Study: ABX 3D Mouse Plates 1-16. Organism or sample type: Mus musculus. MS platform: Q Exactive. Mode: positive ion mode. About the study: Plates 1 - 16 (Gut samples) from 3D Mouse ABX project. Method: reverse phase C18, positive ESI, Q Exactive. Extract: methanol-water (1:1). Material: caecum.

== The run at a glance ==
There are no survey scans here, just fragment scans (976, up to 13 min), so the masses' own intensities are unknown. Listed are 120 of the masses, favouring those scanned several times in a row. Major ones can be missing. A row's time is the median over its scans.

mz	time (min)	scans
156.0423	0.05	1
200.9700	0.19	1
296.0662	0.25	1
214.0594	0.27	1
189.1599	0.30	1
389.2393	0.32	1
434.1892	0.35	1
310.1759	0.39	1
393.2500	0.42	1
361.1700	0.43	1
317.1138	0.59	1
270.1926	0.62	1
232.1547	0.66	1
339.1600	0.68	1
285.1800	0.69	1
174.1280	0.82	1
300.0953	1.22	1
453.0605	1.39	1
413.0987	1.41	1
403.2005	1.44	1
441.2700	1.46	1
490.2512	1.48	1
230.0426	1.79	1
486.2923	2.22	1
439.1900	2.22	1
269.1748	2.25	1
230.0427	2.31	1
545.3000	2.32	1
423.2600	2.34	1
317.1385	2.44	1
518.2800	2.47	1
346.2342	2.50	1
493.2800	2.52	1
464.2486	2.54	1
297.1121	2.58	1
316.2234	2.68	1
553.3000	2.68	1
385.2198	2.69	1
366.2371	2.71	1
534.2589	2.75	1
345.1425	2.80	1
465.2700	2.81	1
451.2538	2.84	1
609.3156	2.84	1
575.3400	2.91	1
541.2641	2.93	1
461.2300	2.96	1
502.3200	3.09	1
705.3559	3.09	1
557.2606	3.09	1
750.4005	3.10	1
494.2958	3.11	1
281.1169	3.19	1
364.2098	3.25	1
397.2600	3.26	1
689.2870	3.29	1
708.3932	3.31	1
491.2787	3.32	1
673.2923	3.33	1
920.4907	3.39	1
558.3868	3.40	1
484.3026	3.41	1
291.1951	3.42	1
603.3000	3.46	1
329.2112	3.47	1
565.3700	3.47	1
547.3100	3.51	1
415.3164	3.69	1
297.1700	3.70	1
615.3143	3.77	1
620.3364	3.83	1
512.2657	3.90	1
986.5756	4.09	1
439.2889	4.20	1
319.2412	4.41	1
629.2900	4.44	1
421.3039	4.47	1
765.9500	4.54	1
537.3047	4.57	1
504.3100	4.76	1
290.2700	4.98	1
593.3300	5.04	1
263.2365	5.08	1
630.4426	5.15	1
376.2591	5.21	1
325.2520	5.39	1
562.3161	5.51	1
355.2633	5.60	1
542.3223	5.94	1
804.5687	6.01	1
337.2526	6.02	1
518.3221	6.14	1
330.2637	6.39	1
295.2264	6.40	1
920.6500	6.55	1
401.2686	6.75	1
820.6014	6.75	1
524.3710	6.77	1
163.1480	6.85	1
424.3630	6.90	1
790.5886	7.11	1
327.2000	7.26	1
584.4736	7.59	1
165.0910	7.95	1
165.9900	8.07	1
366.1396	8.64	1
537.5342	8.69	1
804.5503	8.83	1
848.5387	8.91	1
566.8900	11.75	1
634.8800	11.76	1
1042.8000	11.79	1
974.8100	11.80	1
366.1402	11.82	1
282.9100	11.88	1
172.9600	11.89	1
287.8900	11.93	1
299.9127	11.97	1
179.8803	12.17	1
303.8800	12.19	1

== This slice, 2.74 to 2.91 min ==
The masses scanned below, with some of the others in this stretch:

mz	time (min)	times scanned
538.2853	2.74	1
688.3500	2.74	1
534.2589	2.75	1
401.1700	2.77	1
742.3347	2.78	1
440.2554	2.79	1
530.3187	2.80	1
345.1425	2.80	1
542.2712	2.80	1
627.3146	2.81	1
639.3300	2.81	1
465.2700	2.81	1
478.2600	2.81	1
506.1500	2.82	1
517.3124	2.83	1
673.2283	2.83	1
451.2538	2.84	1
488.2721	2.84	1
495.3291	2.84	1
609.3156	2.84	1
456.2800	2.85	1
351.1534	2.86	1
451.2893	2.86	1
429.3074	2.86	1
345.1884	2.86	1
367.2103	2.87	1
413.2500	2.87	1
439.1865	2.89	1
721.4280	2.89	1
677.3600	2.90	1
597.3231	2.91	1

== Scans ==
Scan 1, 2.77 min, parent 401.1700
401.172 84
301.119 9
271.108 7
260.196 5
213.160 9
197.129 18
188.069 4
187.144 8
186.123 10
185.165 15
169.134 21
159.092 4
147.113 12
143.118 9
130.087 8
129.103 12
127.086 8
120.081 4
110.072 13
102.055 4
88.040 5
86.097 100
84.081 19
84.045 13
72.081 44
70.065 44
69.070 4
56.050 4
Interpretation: Low-mass fragments fit 147.113 C6H15N2O2+, 143.118 C7H15N2O+, 130.087 C6H12NO2+, 129.103 C6H13N2O+, 86.097 C5H12N+, 84.081 C5H10N+, 84.045 C4H6NO+, 72.081 C4H10N+, 70.065 C4H8N+. Often a marker: 86.097 (leucine or isoleucine immonium), 84.081 (lysine or pipecolate immonium), 70.065 (proline immonium); isomers are possible.

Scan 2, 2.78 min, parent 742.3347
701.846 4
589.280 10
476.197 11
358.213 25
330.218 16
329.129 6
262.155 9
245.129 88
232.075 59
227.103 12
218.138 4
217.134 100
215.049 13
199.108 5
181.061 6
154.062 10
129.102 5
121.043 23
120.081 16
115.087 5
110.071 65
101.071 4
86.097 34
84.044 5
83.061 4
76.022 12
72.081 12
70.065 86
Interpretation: Low-mass fragments fit 120.081 C8H10N+, 115.087 C5H11N2O+, 86.097 C5H12N+, 72.081 C4H10N+, 70.065 C4H8N+. Often a marker: 120.081 (phenylalanine immonium), 86.097 (leucine or isoleucine immonium), 70.065 (proline immonium); isomers are possible.

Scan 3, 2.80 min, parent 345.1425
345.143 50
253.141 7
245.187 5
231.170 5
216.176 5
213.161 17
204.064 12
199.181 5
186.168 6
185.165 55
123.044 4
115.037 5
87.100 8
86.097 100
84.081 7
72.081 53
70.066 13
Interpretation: Tentative composition C16H22N2NaO5+. This ion alone may not settle the call. Estimated probability 0.82.
Peak formulas, by exact mass: 70.066 C4H8N+; 72.081 C4H10N+; 84.081 C5H10N+; 86.097 C5H12N+; 115.037 C3H8NaO3+; 123.044 C7H7O2+; 204.064 C9H11NNaO3+; 345.143 C16H22N2NaO5+ (precursor)

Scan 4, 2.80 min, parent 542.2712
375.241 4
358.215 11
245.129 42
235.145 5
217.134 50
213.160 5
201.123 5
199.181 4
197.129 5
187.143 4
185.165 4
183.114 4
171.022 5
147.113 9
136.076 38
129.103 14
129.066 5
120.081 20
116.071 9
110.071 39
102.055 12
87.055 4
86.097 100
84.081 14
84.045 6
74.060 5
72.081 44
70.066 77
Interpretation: Likely formula C25H39N3O10 ([M+H]+, ion C25H40N3O10+). Estimated probability 0.83. Likely class: Carboxylic acids and derivatives. This scan alone may not settle the call.
Peak formulas, by exact mass: 70.066 C4H8N+; 72.081 C4H10N+; 74.060 C3H8NO+; 84.045 C4H6NO+; 84.081 C5H10N+; 86.097 C5H12N+; 102.055 C4H8NO2+; 110.071 C5H8N3+; 116.071 C5H10NO2+; 120.081 C8H10N+; 129.066 C5H9N2O2+; 129.103 C6H13N2O+; 136.076 C8H10NO+; 147.113 C6H15N2O2+; 185.165 C10H21N2O+; 197.129 C10H17N2O2+; 199.181 C11H23N2O+; 201.123 C9H17N2O3+; 213.160 C11H21N2O2+; 217.134 C13H17N2O+; 235.145 C13H19N2O2+; 245.129 C14H17N2O2+
Ranked candidates for C25H39N3O10 [M+H]+: CCC(C)C(NC(=O)C(NCC(=O)C(O)C(O)C(O)CO)C(C)O)C(=O)NC(Cc1ccccc1)C(=O)O (in silico) (0.14); not listed (0.86)

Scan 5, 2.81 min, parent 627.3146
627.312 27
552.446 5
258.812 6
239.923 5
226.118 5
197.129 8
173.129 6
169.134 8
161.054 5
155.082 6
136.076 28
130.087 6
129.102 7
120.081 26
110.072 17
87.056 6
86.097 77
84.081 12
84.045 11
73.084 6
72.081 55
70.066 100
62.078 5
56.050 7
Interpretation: Tentative composition C29H44N6NaO8+. This ion alone may not settle the call. Estimated probability 0.63.
Peak formulas, by exact mass: 56.050 C3H6N+; 70.066 C4H8N+; 72.081 C4H10N+; 84.045 C4H6NO+; 84.081 C5H10N+; 86.097 C5H12N+; 87.056 C3H7N2O+; 110.072 C5H8N3+; 120.081 C8H10N+; 129.102 C6H13N2O+; 130.087 C6H12NO2+; 136.076 C8H10NO+; 155.082 C7H11N2O2+; 169.134 C9H17N2O+; 173.129 C8H17N2O2+; 197.129 C10H17N2O2+; 226.118 C10H16N3O3+; 627.312 C29H44N6NaO8+ (precursor)

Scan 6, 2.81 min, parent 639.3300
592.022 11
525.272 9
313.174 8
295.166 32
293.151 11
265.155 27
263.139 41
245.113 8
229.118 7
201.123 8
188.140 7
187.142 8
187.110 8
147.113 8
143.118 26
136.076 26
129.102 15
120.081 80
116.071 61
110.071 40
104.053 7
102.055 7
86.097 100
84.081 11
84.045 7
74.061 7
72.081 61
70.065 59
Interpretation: Low-mass fragments fit 147.113 C6H15N2O2+, 143.118 C7H15N2O+, 136.076 C8H10NO+, 120.081 C8H10N+, 116.071 C5H10NO2+, 110.071 C5H8N3+, 102.055 C4H8NO2+, 86.097 C5H12N+, 84.081 C5H10N+, 84.045 C4H6NO+, 74.061 C3H8NO+, 72.081 C4H10N+, 70.065 C4H8N+. Often a marker: 136.076 (tyrosine immonium), 120.081 (phenylalanine immonium), 110.071 (histidine immonium); isomers are possible.

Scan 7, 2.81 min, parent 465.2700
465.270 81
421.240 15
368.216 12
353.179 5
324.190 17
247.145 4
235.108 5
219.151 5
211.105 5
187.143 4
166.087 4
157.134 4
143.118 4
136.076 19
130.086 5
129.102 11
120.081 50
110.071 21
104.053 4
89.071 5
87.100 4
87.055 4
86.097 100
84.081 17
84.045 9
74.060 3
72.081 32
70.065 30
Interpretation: Tentative composition C23H37N4O6+. Estimated probability 0.71.
Peak formulas, by exact mass: 70.065 C4H8N+; 72.081 C4H10N+; 84.045 C4H6NO+; 84.081 C5H10N+; 86.097 C5H12N+; 89.071 C3H9N2O+; 110.071 C5H8N3+; 120.081 C8H10N+; 129.102 C6H13N2O+; 130.086 C6H12NO2+; 136.076 C8H10NO+; 219.151 C13H19N2O+; 235.108 C12H15N2O3+; 465.270 C23H37N4O6+ (precursor)

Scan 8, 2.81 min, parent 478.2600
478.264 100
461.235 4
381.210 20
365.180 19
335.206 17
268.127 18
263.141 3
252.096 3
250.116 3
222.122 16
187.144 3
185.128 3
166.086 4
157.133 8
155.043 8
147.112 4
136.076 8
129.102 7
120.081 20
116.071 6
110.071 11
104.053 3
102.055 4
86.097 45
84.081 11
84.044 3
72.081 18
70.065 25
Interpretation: Low-mass fragments fit 147.112 C6H15N2O2+, 120.081 C8H10N+, 116.071 C5H10NO2+, 110.071 C5H8N3+, 102.055 C4H8NO2+, 86.097 C5H12N+, 84.081 C5H10N+, 84.044 C4H6NO+, 72.081 C4H10N+, 70.065 C4H8N+. Often a marker: 120.081 (phenylalanine immonium), 110.071 (histidine immonium), 86.097 (leucine or isoleucine immonium); isomers are possible.

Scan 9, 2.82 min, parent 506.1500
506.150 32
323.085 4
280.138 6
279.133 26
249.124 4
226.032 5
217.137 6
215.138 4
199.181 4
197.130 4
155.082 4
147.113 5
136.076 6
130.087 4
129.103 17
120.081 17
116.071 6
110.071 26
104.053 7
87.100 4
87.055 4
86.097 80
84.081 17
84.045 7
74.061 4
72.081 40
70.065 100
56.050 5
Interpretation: Low-mass fragments fit 129.103 C6H13N2O+, 120.081 C8H10N+, 116.071 C5H10NO2+, 86.097 C5H12N+, 84.081 C5H10N+, 84.045 C4H6NO+, 72.081 C4H10N+, 70.065 C4H8N+, 56.050 C3H6N+. Often a marker: 120.081 (phenylalanine immonium), 86.097 (leucine or isoleucine immonium), 84.081 (lysine or pipecolate immonium); isomers are possible.

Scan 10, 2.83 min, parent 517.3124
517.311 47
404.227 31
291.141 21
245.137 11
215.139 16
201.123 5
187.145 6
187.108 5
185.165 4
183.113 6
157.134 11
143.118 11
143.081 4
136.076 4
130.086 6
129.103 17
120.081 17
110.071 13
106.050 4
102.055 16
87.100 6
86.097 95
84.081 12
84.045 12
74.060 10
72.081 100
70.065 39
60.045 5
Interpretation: Likely formula C24H42N6O5 ([M+Na]+, ion C24H42N6NaO5+). This ion alone may not settle the call. Estimated probability 0.78.
Peak formulas, by exact mass: 60.045 C2H6NO+; 70.065 C4H8N+; 72.081 C4H10N+; 74.060 C3H8NO+; 84.045 C4H6NO+; 84.081 C5H10N+; 86.097 C5H12N+; 102.055 C4H8NO2+; 106.050 C3H8NO3+; 110.071 C5H8N3+; 120.081 C8H10N+; 129.103 C6H13N2O+; 130.086 C6H12NO2+; 143.081 C6H11N2O2+; 143.118 C7H15N2O+; 157.134 C8H17N2O+; 183.113 C9H15N2O2+; 185.165 C10H21N2O+; 187.108 C8H15N2O3+; 187.145 C9H19N2O2+; 201.123 C9H17N2O3+; 215.139 C10H19N2O3+; 291.141 C9H19N6O5+; 404.227 C18H31N5NaO4+; 517.311 C24H42N6NaO5+ (precursor)

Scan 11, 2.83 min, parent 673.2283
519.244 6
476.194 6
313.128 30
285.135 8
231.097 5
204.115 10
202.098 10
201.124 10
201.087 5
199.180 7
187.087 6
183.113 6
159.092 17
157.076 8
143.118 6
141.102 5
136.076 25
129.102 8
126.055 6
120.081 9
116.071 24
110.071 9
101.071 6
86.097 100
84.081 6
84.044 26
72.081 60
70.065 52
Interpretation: Likely formula C30H36N6O10S ([M+H]+, ion C30H37N6O10S+). Estimated probability 0.74.
Peak formulas, by exact mass: 70.065 C4H8N+; 72.081 C4H10N+; 84.044 C4H6NO+; 84.081 C5H10N+; 86.097 C5H12N+; 101.071 C4H9N2O+; 110.071 C5H8N3+; 116.071 C5H10NO2+; 120.081 C8H10N+; 126.055 C6H8NO2+; 129.102 C6H13N2O+; 136.076 C8H10NO+; 141.102 C7H13N2O+; 143.118 C7H15N2O+; 157.076 C10H9N2+; 159.092 C10H11N2+; 183.113 C9H15N2O2+; 187.087 C11H11N2O+; 199.180 C11H23N2O+; 201.087 C8H13N2O4+; 201.124 C9H17N2O3+; 202.098 C11H12N3O+; 231.097 C9H15N2O5+

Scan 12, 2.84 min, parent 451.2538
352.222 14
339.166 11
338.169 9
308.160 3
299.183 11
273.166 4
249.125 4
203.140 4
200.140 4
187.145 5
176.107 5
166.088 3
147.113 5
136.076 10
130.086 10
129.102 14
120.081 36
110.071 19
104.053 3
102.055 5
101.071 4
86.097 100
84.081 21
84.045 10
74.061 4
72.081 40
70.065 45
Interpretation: Tentative composition C22H35N4O6+. This ion alone may not settle the call. Estimated probability 0.60.
Peak formulas, by exact mass: 70.065 C4H8N+; 72.081 C4H10N+; 74.061 C3H8NO+; 84.045 C4H6NO+; 84.081 C5H10N+; 86.097 C5H12N+; 101.071 C4H9N2O+; 102.055 C4H8NO2+; 110.071 C5H8N3+; 120.081 C8H10N+; 129.102 C6H13N2O+; 130.086 C6H12NO2+; 136.076 C8H10NO+; 147.113 C6H15N2O2+; 176.107 C11H14NO+; 187.145 C9H19N2O2+; 299.183 C14H25N3O4+•; 339.166 C15H23N4O5+; 352.222 C18H30N3O4+ loss of C4H5NO2

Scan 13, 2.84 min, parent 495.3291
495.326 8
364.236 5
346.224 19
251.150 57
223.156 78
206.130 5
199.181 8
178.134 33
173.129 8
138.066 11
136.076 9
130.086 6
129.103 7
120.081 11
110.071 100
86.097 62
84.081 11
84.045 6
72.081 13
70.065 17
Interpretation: Appears at about the same time as scan 10, and together they fit one molecule, C24H42N6O5, as [M+Na]+ there and [M+H]+ here. The ion is then C24H43N6O5+.
Peak formulas, by exact mass: 70.065 C4H8N+; 72.081 C4H10N+; 84.045 C4H6NO+; 84.081 C5H10N+; 86.097 C5H12N+; 110.071 C5H8N3+; 120.081 C8H10N+; 129.103 C6H13N2O+; 130.086 C6H12NO2+; 136.076 C8H10NO+; 138.066 C6H8N3O+; 173.129 C8H17N2O2+; 178.134 C10H16N3+; 199.181 C11H23N2O+; 206.130 C11H16N3O+; 223.156 C11H19N4O+; 251.150 C12H19N4O2+; 346.224 C18H28N5O2+; 364.236 C18H30N5O3+; 495.326 C24H43N6O5+ (precursor)

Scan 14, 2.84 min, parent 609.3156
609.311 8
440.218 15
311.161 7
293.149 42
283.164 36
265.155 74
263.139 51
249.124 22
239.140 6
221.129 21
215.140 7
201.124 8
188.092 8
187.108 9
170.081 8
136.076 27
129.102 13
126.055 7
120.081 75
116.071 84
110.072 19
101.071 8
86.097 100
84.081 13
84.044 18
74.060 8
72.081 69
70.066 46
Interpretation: Low-mass fragments fit 120.081 C8H10N+, 116.071 C5H10NO2+, 101.071 C4H9N2O+, 86.097 C5H12N+, 84.081 C5H10N+, 84.044 C4H6NO+, 74.060 C3H8NO+, 72.081 C4H10N+, 70.066 C4H8N+. Often a marker: 120.081 (phenylalanine immonium), 86.097 (leucine or isoleucine immonium), 84.044 (glutamate or glutamine fragment); isomers are possible.

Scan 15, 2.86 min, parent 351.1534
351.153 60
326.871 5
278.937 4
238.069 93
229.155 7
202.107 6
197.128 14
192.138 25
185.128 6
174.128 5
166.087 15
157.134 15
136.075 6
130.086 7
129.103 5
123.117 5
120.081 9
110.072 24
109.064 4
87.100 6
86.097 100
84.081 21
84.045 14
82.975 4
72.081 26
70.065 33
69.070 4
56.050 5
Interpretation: Low-mass fragments fit 174.128 C12H16N+, 129.103 C6H13N2O+, 123.117 C9H15+, 120.081 C8H10N+, 86.097 C5H12N+, 84.081 C5H10N+, 84.045 C4H6NO+, 72.081 C4H10N+, 70.065 C4H8N+. Often a marker: 86.097 (leucine or isoleucine immonium), 84.081 (lysine or pipecolate immonium), 70.065 (proline immonium); isomers are possible.

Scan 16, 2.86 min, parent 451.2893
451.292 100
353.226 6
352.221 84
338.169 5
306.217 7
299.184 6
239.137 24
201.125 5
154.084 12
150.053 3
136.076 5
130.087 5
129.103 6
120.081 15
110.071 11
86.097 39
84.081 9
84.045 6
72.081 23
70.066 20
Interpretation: Tentative composition C21H40N4NaO5+. Estimated probability 0.80.
Peak formulas, by exact mass: 70.066 C4H8N+; 72.081 C4H10N+; 84.045 C4H6NO+; 84.081 C5H10N+; 86.097 C5H12N+; 110.071 C5H8N3+; 120.081 C8H10N+; 129.103 C6H13N2O+; 130.087 C6H12NO2+; 136.076 C8H10NO+; 154.084 C6H13NNaO2+; 201.125 C12H18NaO+; 306.217 C17H28N3O2+; 338.169 C14H25N3NaO5+; 352.221 C16H31N3NaO4+ loss of C5H9NO; 451.292 C21H40N4NaO5+ (precursor)

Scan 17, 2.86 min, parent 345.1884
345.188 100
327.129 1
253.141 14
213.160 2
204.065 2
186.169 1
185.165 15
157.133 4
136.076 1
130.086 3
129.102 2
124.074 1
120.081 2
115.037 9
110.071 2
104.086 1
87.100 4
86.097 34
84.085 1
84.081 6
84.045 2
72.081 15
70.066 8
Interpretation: Candidate ion formulas, none certain: C13H25N6O5+ 0.19. Low-mass fragments fit 120.081 C8H10N+, 110.071 C5H8N3+, 86.097 C5H12N+, 84.081 C5H10N+, 72.081 C4H10N+, 70.066 C4H8N+. Often a marker: 86.097 (leucine or isoleucine immonium), 84.081 (lysine or pipecolate immonium), 70.066 (proline immonium); isomers are possible.

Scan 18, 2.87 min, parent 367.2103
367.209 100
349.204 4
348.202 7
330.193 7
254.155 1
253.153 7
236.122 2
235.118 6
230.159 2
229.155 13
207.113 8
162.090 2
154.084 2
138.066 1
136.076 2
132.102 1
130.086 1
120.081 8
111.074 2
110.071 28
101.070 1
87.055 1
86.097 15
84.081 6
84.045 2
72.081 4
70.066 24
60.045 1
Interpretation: Low-mass fragments fit 120.081 C8H10N+, 86.097 C5H12N+, 84.081 C5H10N+, 84.045 C4H6NO+, 72.081 C4H10N+, 70.066 C4H8N+. Often a marker: 120.081 (phenylalanine immonium), 86.097 (leucine or isoleucine immonium), 84.081 (lysine or pipecolate immonium); isomers are possible.

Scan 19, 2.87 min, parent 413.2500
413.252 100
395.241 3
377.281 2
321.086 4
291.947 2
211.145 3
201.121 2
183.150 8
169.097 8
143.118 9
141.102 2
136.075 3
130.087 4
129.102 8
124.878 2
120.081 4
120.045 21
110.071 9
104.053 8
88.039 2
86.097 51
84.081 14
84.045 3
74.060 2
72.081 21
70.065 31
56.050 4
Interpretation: Candidate ion formulas, none certain: C18H33N6O5+ 0.30. Low-mass fragments fit 143.118 C7H15N2O+, 130.087 C6H12NO2+, 120.081 C8H10N+, 86.097 C5H12N+, 84.081 C5H10N+, 84.045 C4H6NO+, 72.081 C4H10N+, 70.065 C4H8N+, 56.050 C3H6N+. Often a marker: 86.097 (leucine or isoleucine immonium), 84.081 (lysine or pipecolate immonium), 70.065 (proline immonium); isomers are possible.

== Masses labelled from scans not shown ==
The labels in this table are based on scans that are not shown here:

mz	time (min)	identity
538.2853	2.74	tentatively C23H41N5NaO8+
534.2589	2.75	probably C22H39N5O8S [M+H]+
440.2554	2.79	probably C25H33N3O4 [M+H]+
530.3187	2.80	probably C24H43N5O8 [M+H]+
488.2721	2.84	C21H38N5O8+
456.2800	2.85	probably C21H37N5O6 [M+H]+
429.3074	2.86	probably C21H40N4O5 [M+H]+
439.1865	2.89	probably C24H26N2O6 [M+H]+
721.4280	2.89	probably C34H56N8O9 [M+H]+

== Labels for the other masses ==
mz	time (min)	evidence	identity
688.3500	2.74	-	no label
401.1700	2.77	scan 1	no label
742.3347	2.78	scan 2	no label
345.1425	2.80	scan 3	tentatively C16H22N2NaO5+
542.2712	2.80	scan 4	probably C25H39N3O10 [M+H]+
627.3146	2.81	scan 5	tentatively C29H44N6NaO8+
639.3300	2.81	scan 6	no label
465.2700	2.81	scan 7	tentatively C23H37N4O6+
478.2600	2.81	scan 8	no label
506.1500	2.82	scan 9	no label
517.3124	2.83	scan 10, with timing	probably [M+Na]+ of the molecule that gives 495.3291 (C24H42N6O5)
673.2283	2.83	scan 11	probably C30H36N6O10S [M+H]+
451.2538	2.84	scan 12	tentatively C22H35N4O6+
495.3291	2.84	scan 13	probably C24H42N6O5 [M+H]+
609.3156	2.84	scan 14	no label
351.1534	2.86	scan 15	no label
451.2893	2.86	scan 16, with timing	probably [M+Na]+ of the molecule that gives 429.3074 (C21H40N4O5)
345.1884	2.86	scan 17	no label
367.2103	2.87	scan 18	no label
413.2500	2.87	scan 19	no label
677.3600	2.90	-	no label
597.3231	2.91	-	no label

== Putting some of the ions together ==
- At 2.84 min, 2 masses probably come from one molecule, C24H42N6O5: 495.3291 [M+H]+ and 517.3124 [M+Na]+.
- At 2.86 min, 2 masses probably come from one molecule, C21H40N4O5: 429.3074 [M+H]+ and 451.2893 [M+Na]+.